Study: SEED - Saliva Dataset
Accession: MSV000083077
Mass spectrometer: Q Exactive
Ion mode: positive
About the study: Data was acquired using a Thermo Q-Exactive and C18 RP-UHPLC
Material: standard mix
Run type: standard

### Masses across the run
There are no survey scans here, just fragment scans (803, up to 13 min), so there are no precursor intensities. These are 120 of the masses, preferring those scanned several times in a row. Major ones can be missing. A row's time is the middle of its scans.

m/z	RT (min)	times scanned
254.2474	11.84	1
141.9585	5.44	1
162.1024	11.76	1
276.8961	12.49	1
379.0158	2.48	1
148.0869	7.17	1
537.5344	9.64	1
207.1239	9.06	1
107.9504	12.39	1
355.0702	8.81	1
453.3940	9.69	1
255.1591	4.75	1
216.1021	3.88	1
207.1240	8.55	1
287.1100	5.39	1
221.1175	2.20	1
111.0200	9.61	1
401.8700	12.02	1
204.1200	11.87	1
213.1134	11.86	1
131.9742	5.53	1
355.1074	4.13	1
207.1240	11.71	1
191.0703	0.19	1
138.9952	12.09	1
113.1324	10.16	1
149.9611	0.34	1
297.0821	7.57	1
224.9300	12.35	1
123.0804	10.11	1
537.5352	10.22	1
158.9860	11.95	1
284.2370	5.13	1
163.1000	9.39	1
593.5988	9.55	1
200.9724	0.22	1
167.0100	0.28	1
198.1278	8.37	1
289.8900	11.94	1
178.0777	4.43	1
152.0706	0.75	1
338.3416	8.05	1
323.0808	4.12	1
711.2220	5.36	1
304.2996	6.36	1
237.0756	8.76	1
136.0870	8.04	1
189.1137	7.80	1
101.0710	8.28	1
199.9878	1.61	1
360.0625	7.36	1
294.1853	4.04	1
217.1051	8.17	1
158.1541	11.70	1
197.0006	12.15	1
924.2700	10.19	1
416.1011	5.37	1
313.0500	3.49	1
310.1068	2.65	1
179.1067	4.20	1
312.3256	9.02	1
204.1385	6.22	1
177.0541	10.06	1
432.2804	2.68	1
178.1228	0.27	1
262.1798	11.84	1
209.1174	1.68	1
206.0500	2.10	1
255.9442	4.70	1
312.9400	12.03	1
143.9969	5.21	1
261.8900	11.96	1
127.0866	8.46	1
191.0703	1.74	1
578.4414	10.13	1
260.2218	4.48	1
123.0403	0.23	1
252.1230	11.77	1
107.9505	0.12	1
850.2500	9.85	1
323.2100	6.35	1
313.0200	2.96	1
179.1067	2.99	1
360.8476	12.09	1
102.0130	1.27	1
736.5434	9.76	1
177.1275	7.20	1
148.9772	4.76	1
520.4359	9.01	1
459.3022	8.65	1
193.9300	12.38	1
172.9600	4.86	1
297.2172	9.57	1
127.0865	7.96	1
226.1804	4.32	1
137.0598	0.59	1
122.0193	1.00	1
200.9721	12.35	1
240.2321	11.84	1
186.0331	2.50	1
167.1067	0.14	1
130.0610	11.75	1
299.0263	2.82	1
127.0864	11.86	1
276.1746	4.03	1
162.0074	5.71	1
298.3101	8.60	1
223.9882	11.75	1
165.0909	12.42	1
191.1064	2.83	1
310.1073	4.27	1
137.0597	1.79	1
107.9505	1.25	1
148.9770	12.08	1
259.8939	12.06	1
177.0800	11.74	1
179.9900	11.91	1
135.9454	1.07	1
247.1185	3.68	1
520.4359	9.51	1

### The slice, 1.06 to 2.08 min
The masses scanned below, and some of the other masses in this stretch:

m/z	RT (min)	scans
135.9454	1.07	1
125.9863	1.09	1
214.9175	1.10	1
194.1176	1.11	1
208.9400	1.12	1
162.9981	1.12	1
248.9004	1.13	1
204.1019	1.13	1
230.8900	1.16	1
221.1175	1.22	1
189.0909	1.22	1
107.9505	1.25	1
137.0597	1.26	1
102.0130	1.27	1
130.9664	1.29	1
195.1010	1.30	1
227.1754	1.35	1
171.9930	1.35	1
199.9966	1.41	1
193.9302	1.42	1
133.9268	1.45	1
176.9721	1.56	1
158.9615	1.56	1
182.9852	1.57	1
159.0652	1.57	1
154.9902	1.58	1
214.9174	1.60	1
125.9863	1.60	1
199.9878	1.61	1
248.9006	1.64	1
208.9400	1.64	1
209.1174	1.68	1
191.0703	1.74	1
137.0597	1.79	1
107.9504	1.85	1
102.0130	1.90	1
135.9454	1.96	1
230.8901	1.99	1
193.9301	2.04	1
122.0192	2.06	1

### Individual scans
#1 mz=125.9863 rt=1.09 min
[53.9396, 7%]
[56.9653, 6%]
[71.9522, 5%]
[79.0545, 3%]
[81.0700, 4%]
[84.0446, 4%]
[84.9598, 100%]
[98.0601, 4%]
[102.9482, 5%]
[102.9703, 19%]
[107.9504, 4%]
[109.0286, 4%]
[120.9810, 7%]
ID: Probably not a sample metabolite as such: calcium adduct ion, CaC3H4NO2+.

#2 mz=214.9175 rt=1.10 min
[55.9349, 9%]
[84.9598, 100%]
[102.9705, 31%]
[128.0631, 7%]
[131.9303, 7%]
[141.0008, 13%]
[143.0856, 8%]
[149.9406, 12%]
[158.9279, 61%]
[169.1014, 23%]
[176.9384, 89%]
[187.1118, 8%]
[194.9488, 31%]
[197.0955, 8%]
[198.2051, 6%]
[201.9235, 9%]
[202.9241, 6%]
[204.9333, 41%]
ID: Reads as inorganic or metal-containing ion.

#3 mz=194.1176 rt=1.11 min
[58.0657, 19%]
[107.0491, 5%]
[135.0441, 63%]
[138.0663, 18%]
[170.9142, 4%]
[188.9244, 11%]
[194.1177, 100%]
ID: [M]+ of C11H16NO2; a weak lead is (4-carboxyphenyl)methyl-trimethylazanium, C[N+](C)(C)Cc1ccc(C(=O)O)cc1 or something close to it.
Annotated peaks:
- 58.0657 = C3H8N+ (loss of C8H8O2)
- 107.0491 = C7H7O+ (loss of C4H9NO)
- 135.0441 = C8H7O2+ (loss of C3H9N)
- 194.1177 = C11H16NO2+ precursor
Candidates for C11H16NO2 [M]+, with the chance of each:
- (4-carboxyphenyl)methyl-trimethylazanium, C[N+](C)(C)Cc1ccc(C(=O)O)cc1 (0.38)
- (3-carboxyphenyl)methyl-trimethylazanium, C[N+](C)(C)Cc1cccc(C(=O)O)c1 (0.03)
- none of these (0.59)

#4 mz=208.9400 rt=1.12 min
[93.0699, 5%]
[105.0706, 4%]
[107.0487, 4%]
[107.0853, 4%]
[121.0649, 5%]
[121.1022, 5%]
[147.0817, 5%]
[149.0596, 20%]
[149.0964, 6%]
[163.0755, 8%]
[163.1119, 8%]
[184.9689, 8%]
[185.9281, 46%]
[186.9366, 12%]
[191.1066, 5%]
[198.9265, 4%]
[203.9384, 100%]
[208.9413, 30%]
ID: Reads as inorganic or metal-containing ion.

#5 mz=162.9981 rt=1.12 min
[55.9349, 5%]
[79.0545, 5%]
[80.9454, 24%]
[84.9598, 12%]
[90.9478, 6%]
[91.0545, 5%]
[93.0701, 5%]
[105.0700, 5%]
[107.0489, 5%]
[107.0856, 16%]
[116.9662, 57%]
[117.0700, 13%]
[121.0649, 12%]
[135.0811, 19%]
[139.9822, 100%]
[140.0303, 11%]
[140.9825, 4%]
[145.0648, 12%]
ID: Reads as inorganic or metal-containing ion.

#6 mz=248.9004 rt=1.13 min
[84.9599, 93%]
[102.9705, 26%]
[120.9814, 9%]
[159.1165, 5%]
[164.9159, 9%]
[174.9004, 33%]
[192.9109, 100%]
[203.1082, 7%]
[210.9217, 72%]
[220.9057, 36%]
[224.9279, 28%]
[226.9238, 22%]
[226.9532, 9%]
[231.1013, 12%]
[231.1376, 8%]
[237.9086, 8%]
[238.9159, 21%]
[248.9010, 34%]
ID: Reads as inorganic or metal-containing ion.

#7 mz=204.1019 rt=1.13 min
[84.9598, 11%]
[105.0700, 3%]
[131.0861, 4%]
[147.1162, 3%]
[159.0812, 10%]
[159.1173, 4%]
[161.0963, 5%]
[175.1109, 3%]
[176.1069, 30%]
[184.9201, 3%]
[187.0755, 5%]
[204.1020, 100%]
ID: Ion formula C12H14NO2+; adduct and structure open.
Annotated peaks:
- 105.0700 = C8H9+ (loss of C4H5NO2)
- 131.0861 = C10H11+ (loss of C2H3NO2)
- 159.0812 = C11H11O+ (loss of CH3NO)
- 161.0963 = C11H13O+ (loss of HNCO)
- 176.1069 = C11H14NO+ (loss of CO)
- 187.0755 = C12H11O2+ (loss of NH3)
- 204.1020 = C12H14NO2+ precursor

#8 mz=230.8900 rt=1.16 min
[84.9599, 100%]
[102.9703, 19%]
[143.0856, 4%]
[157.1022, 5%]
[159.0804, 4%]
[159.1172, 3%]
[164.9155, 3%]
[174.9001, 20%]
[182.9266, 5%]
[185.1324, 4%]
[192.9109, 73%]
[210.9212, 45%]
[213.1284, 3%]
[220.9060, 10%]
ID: Reads as inorganic or metal-containing ion.

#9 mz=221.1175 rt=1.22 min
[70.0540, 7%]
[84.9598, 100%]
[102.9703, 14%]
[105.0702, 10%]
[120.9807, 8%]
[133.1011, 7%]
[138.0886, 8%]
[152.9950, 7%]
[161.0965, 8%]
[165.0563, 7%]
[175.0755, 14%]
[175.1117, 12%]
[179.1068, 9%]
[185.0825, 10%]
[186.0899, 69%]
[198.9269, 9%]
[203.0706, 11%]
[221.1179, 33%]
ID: Ion formula probably C13H17O3+. Some main peaks are unassigned, so the spectrum may be mixed.

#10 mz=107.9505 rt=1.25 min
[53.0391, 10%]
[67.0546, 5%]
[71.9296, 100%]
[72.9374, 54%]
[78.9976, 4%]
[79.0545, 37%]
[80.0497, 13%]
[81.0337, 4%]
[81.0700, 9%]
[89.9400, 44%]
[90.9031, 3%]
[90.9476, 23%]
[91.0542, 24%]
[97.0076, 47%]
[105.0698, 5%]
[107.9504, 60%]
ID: Reads as inorganic or metal-containing ion.

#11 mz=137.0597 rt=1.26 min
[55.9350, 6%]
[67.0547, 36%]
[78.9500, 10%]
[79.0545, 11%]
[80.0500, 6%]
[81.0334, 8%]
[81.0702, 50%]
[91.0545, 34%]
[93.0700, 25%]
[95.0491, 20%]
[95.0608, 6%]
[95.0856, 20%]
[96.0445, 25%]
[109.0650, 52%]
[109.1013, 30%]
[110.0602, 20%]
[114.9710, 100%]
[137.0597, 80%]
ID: Ion formula C8H9O2+; adduct and structure open.
Annotated peaks:
- 67.0547 = C5H7+ (loss of C3H2O2)
- 79.0545 = C6H7+ (loss of C2H2O2)
- 81.0334 = C5H5O+ (loss of C3H4O)
- 81.0702 = C6H9+ (loss of C2O2)
- 91.0545 = C7H7+ (loss of CH2O2)
- 93.0700 = C7H9+ (loss of CO2)
- 95.0491 = C6H7O+ (loss of C2H2O)
- 109.0650 = C7H9O+ (loss of CO)
- 137.0597 = C8H9O2+ precursor

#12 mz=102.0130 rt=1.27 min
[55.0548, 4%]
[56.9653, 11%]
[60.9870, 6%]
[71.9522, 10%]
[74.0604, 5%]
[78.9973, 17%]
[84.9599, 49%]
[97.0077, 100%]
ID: Reads as inorganic or metal-containing ion.

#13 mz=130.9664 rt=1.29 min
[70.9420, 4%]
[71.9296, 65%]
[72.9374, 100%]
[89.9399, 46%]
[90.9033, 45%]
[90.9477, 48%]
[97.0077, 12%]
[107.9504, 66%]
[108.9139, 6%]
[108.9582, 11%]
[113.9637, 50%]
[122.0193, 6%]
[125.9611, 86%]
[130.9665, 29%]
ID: Reads as inorganic or metal-containing ion.

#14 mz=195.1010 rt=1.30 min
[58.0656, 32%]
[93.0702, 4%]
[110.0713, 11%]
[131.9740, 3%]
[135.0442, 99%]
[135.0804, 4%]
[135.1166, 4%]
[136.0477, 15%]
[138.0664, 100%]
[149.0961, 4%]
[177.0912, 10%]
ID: C11H15O3+; most likely C11H14O3 as [M+H]+. No structure assigned.

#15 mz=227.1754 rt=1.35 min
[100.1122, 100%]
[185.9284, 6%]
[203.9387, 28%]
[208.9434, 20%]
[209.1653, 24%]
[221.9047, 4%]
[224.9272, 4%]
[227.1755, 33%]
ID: C12H23N2O2+; most likely C12H22N2O2 as [M+H]+. No structure assigned.
Annotated peaks:
- 100.1122 = C6H14N+ (loss of C6H9NO2)
- 209.1653 = C12H21N2O+ (loss of H2O)
- 227.1755 = C12H23N2O2+ precursor

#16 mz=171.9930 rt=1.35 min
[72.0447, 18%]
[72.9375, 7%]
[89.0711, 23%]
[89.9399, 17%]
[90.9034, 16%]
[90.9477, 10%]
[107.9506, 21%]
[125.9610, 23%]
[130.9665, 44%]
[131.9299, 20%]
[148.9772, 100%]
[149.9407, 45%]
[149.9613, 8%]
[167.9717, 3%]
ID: Reads as inorganic or metal-containing ion.

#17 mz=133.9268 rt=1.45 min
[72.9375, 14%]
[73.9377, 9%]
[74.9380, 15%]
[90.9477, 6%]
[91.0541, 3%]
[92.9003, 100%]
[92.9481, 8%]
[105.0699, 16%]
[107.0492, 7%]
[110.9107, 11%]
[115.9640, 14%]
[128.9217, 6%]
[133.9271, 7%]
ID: Reads as inorganic or metal-containing ion.

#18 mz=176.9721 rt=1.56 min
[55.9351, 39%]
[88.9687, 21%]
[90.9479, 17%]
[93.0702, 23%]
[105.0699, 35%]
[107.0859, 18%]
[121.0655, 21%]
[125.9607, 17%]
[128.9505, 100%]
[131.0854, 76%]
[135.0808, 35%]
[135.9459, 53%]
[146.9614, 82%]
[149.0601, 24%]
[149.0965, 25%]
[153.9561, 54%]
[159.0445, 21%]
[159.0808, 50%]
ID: Reads as inorganic or metal-containing ion.

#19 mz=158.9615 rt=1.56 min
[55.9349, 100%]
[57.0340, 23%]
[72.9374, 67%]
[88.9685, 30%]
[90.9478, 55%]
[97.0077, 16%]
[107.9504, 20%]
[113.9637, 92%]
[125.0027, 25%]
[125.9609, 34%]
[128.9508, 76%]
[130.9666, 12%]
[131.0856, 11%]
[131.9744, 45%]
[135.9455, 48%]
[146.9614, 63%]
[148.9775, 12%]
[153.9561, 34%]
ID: Reads as salt cluster ion.

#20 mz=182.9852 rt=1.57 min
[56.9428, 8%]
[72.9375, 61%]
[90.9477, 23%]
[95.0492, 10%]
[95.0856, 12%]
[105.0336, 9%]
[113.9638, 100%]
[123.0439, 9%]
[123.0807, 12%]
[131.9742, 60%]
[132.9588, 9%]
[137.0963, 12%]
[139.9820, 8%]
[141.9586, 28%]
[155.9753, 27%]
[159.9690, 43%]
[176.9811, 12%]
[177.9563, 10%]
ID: Reads as inorganic or metal-containing ion.

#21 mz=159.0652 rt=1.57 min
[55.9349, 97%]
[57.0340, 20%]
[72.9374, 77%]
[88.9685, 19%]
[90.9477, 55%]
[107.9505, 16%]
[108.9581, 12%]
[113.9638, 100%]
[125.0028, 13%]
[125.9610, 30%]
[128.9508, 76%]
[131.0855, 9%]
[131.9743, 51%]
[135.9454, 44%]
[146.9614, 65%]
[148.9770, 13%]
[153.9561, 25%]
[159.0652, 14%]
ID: Ion formula probably C7H11O4+. A better scan would help confirm this. Some main peaks are unassigned, so the spectrum may be mixed.

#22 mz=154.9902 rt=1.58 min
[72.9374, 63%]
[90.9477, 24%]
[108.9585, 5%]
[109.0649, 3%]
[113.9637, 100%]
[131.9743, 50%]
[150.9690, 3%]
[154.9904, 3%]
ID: Reads as inorganic or metal-containing ion.

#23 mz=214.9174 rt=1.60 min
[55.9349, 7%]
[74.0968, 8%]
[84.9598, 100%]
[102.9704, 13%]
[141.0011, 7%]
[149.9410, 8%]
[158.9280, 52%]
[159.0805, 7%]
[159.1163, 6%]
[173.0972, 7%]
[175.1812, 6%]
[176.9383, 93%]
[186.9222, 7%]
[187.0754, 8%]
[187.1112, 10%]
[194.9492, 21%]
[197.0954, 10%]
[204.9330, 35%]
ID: Reads as inorganic or metal-containing ion.

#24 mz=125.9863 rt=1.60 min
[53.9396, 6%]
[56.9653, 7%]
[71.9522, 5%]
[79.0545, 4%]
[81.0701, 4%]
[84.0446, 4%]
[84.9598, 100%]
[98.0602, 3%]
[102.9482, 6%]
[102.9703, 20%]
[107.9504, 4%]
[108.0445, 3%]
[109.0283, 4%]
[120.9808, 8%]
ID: Probably not a sample metabolite as such: calcium adduct ion, CaC3H4NO2+.

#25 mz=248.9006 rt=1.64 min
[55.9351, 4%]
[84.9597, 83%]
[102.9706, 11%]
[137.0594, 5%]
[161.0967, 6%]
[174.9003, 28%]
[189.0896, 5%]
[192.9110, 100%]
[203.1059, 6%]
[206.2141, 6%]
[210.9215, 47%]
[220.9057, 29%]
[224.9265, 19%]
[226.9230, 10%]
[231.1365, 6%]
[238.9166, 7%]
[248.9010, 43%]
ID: Reads as inorganic or metal-containing ion.

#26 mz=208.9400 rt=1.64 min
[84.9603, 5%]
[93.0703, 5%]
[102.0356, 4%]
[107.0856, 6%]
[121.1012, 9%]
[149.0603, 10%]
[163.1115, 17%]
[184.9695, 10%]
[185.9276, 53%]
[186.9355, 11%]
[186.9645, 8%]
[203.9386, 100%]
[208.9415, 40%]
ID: Reads as inorganic or metal-containing ion.

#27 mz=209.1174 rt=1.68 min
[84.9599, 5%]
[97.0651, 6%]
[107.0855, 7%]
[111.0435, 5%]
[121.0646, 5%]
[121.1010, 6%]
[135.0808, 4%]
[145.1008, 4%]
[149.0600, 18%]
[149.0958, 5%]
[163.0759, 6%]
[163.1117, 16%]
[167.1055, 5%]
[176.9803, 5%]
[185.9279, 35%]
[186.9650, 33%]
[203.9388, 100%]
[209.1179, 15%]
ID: Ion formula probably C12H17O3+. Some main peaks are unassigned, so the spectrum may be mixed.

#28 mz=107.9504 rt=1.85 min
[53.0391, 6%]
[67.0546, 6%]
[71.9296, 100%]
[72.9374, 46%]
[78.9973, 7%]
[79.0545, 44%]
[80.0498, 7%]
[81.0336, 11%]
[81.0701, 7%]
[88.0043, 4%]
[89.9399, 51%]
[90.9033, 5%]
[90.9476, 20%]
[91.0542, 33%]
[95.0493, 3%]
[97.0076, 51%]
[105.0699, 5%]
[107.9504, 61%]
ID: Reads as inorganic or metal-containing ion.

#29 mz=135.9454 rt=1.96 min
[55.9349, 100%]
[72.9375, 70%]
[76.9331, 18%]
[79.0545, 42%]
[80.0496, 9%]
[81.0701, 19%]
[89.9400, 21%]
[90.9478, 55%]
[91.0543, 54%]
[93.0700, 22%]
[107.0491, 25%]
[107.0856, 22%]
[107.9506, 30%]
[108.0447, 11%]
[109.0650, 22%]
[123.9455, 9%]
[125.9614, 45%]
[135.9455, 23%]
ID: Reads as inorganic or metal-containing ion.

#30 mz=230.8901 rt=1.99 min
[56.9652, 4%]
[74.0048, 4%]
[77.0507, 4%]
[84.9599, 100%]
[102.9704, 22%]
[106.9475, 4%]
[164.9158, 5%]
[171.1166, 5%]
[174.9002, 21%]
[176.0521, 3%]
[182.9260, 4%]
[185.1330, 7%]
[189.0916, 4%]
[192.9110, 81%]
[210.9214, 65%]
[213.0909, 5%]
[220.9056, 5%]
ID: Reads as inorganic or metal-containing ion.

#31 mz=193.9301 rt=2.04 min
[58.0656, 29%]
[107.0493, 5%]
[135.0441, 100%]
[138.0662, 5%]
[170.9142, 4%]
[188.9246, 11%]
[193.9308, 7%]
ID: No annotation.

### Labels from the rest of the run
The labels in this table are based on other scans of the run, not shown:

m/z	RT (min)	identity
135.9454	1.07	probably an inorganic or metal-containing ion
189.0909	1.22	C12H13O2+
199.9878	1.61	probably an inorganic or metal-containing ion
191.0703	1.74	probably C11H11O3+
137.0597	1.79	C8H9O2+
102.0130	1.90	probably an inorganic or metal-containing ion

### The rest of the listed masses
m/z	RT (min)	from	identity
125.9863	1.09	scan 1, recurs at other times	probably a calcium adduct ion (perhaps background, or a peak's tail)
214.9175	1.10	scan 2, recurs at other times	probably an inorganic or metal-containing ion (perhaps background, or a peak's tail)
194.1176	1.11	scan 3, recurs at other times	tentatively (4-carboxyphenyl)methyl-trimethylazanium or an isomer, C11H16NO2 [M]+, usually a lab contaminant (perhaps background, or a peak's tail)
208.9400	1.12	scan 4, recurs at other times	probably an inorganic or metal-containing ion (perhaps background, or a peak's tail)
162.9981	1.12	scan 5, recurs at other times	probably an inorganic or metal-containing ion (perhaps background, or a peak's tail)
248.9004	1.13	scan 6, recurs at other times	probably an inorganic or metal-containing ion (perhaps background, or a peak's tail)
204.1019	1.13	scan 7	C12H14NO2+
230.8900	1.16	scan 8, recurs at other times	probably an inorganic or metal-containing ion (perhaps background, or a peak's tail)
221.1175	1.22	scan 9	tentatively C13H17O3+ (the spectrum may be mixed)
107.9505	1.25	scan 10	probably an inorganic or metal-containing ion
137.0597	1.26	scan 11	C8H9O2+
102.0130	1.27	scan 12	probably an inorganic or metal-containing ion
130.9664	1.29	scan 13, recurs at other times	probably an inorganic or metal-containing ion (perhaps background, or a peak's tail)
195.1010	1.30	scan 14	probably C11H14O3 [M+H]+
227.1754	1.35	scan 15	probably C12H22N2O2 [M+H]+
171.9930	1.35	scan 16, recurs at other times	probably an inorganic or metal-containing ion (perhaps background, or a peak's tail)
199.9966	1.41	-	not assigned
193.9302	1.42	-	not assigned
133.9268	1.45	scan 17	probably an inorganic or metal-containing ion
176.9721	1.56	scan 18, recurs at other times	probably an inorganic or metal-containing ion (perhaps background, or a peak's tail)
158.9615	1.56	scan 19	probably a salt cluster ion
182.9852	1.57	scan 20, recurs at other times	probably an inorganic or metal-containing ion (perhaps background, or a peak's tail)
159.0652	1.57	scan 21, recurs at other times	tentatively C7H11O4+ (the spectrum may be mixed) (perhaps background, or a peak's tail)
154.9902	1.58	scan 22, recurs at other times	probably an inorganic or metal-containing ion (perhaps background, or a peak's tail)
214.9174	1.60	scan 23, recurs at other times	probably an inorganic or metal-containing ion (perhaps background, or a peak's tail)
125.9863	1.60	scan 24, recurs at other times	probably a calcium adduct ion (perhaps background, or a peak's tail)
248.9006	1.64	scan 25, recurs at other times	probably an inorganic or metal-containing ion (perhaps background, or a peak's tail)
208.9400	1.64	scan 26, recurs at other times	probably an inorganic or metal-containing ion (perhaps background, or a peak's tail)
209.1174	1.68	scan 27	tentatively C12H17O3+ (the spectrum may be mixed)
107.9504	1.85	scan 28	probably an inorganic or metal-containing ion
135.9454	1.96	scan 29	probably an inorganic or metal-containing ion
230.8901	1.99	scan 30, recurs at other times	probably an inorganic or metal-containing ion (perhaps background, or a peak's tail)
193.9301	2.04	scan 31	not assigned
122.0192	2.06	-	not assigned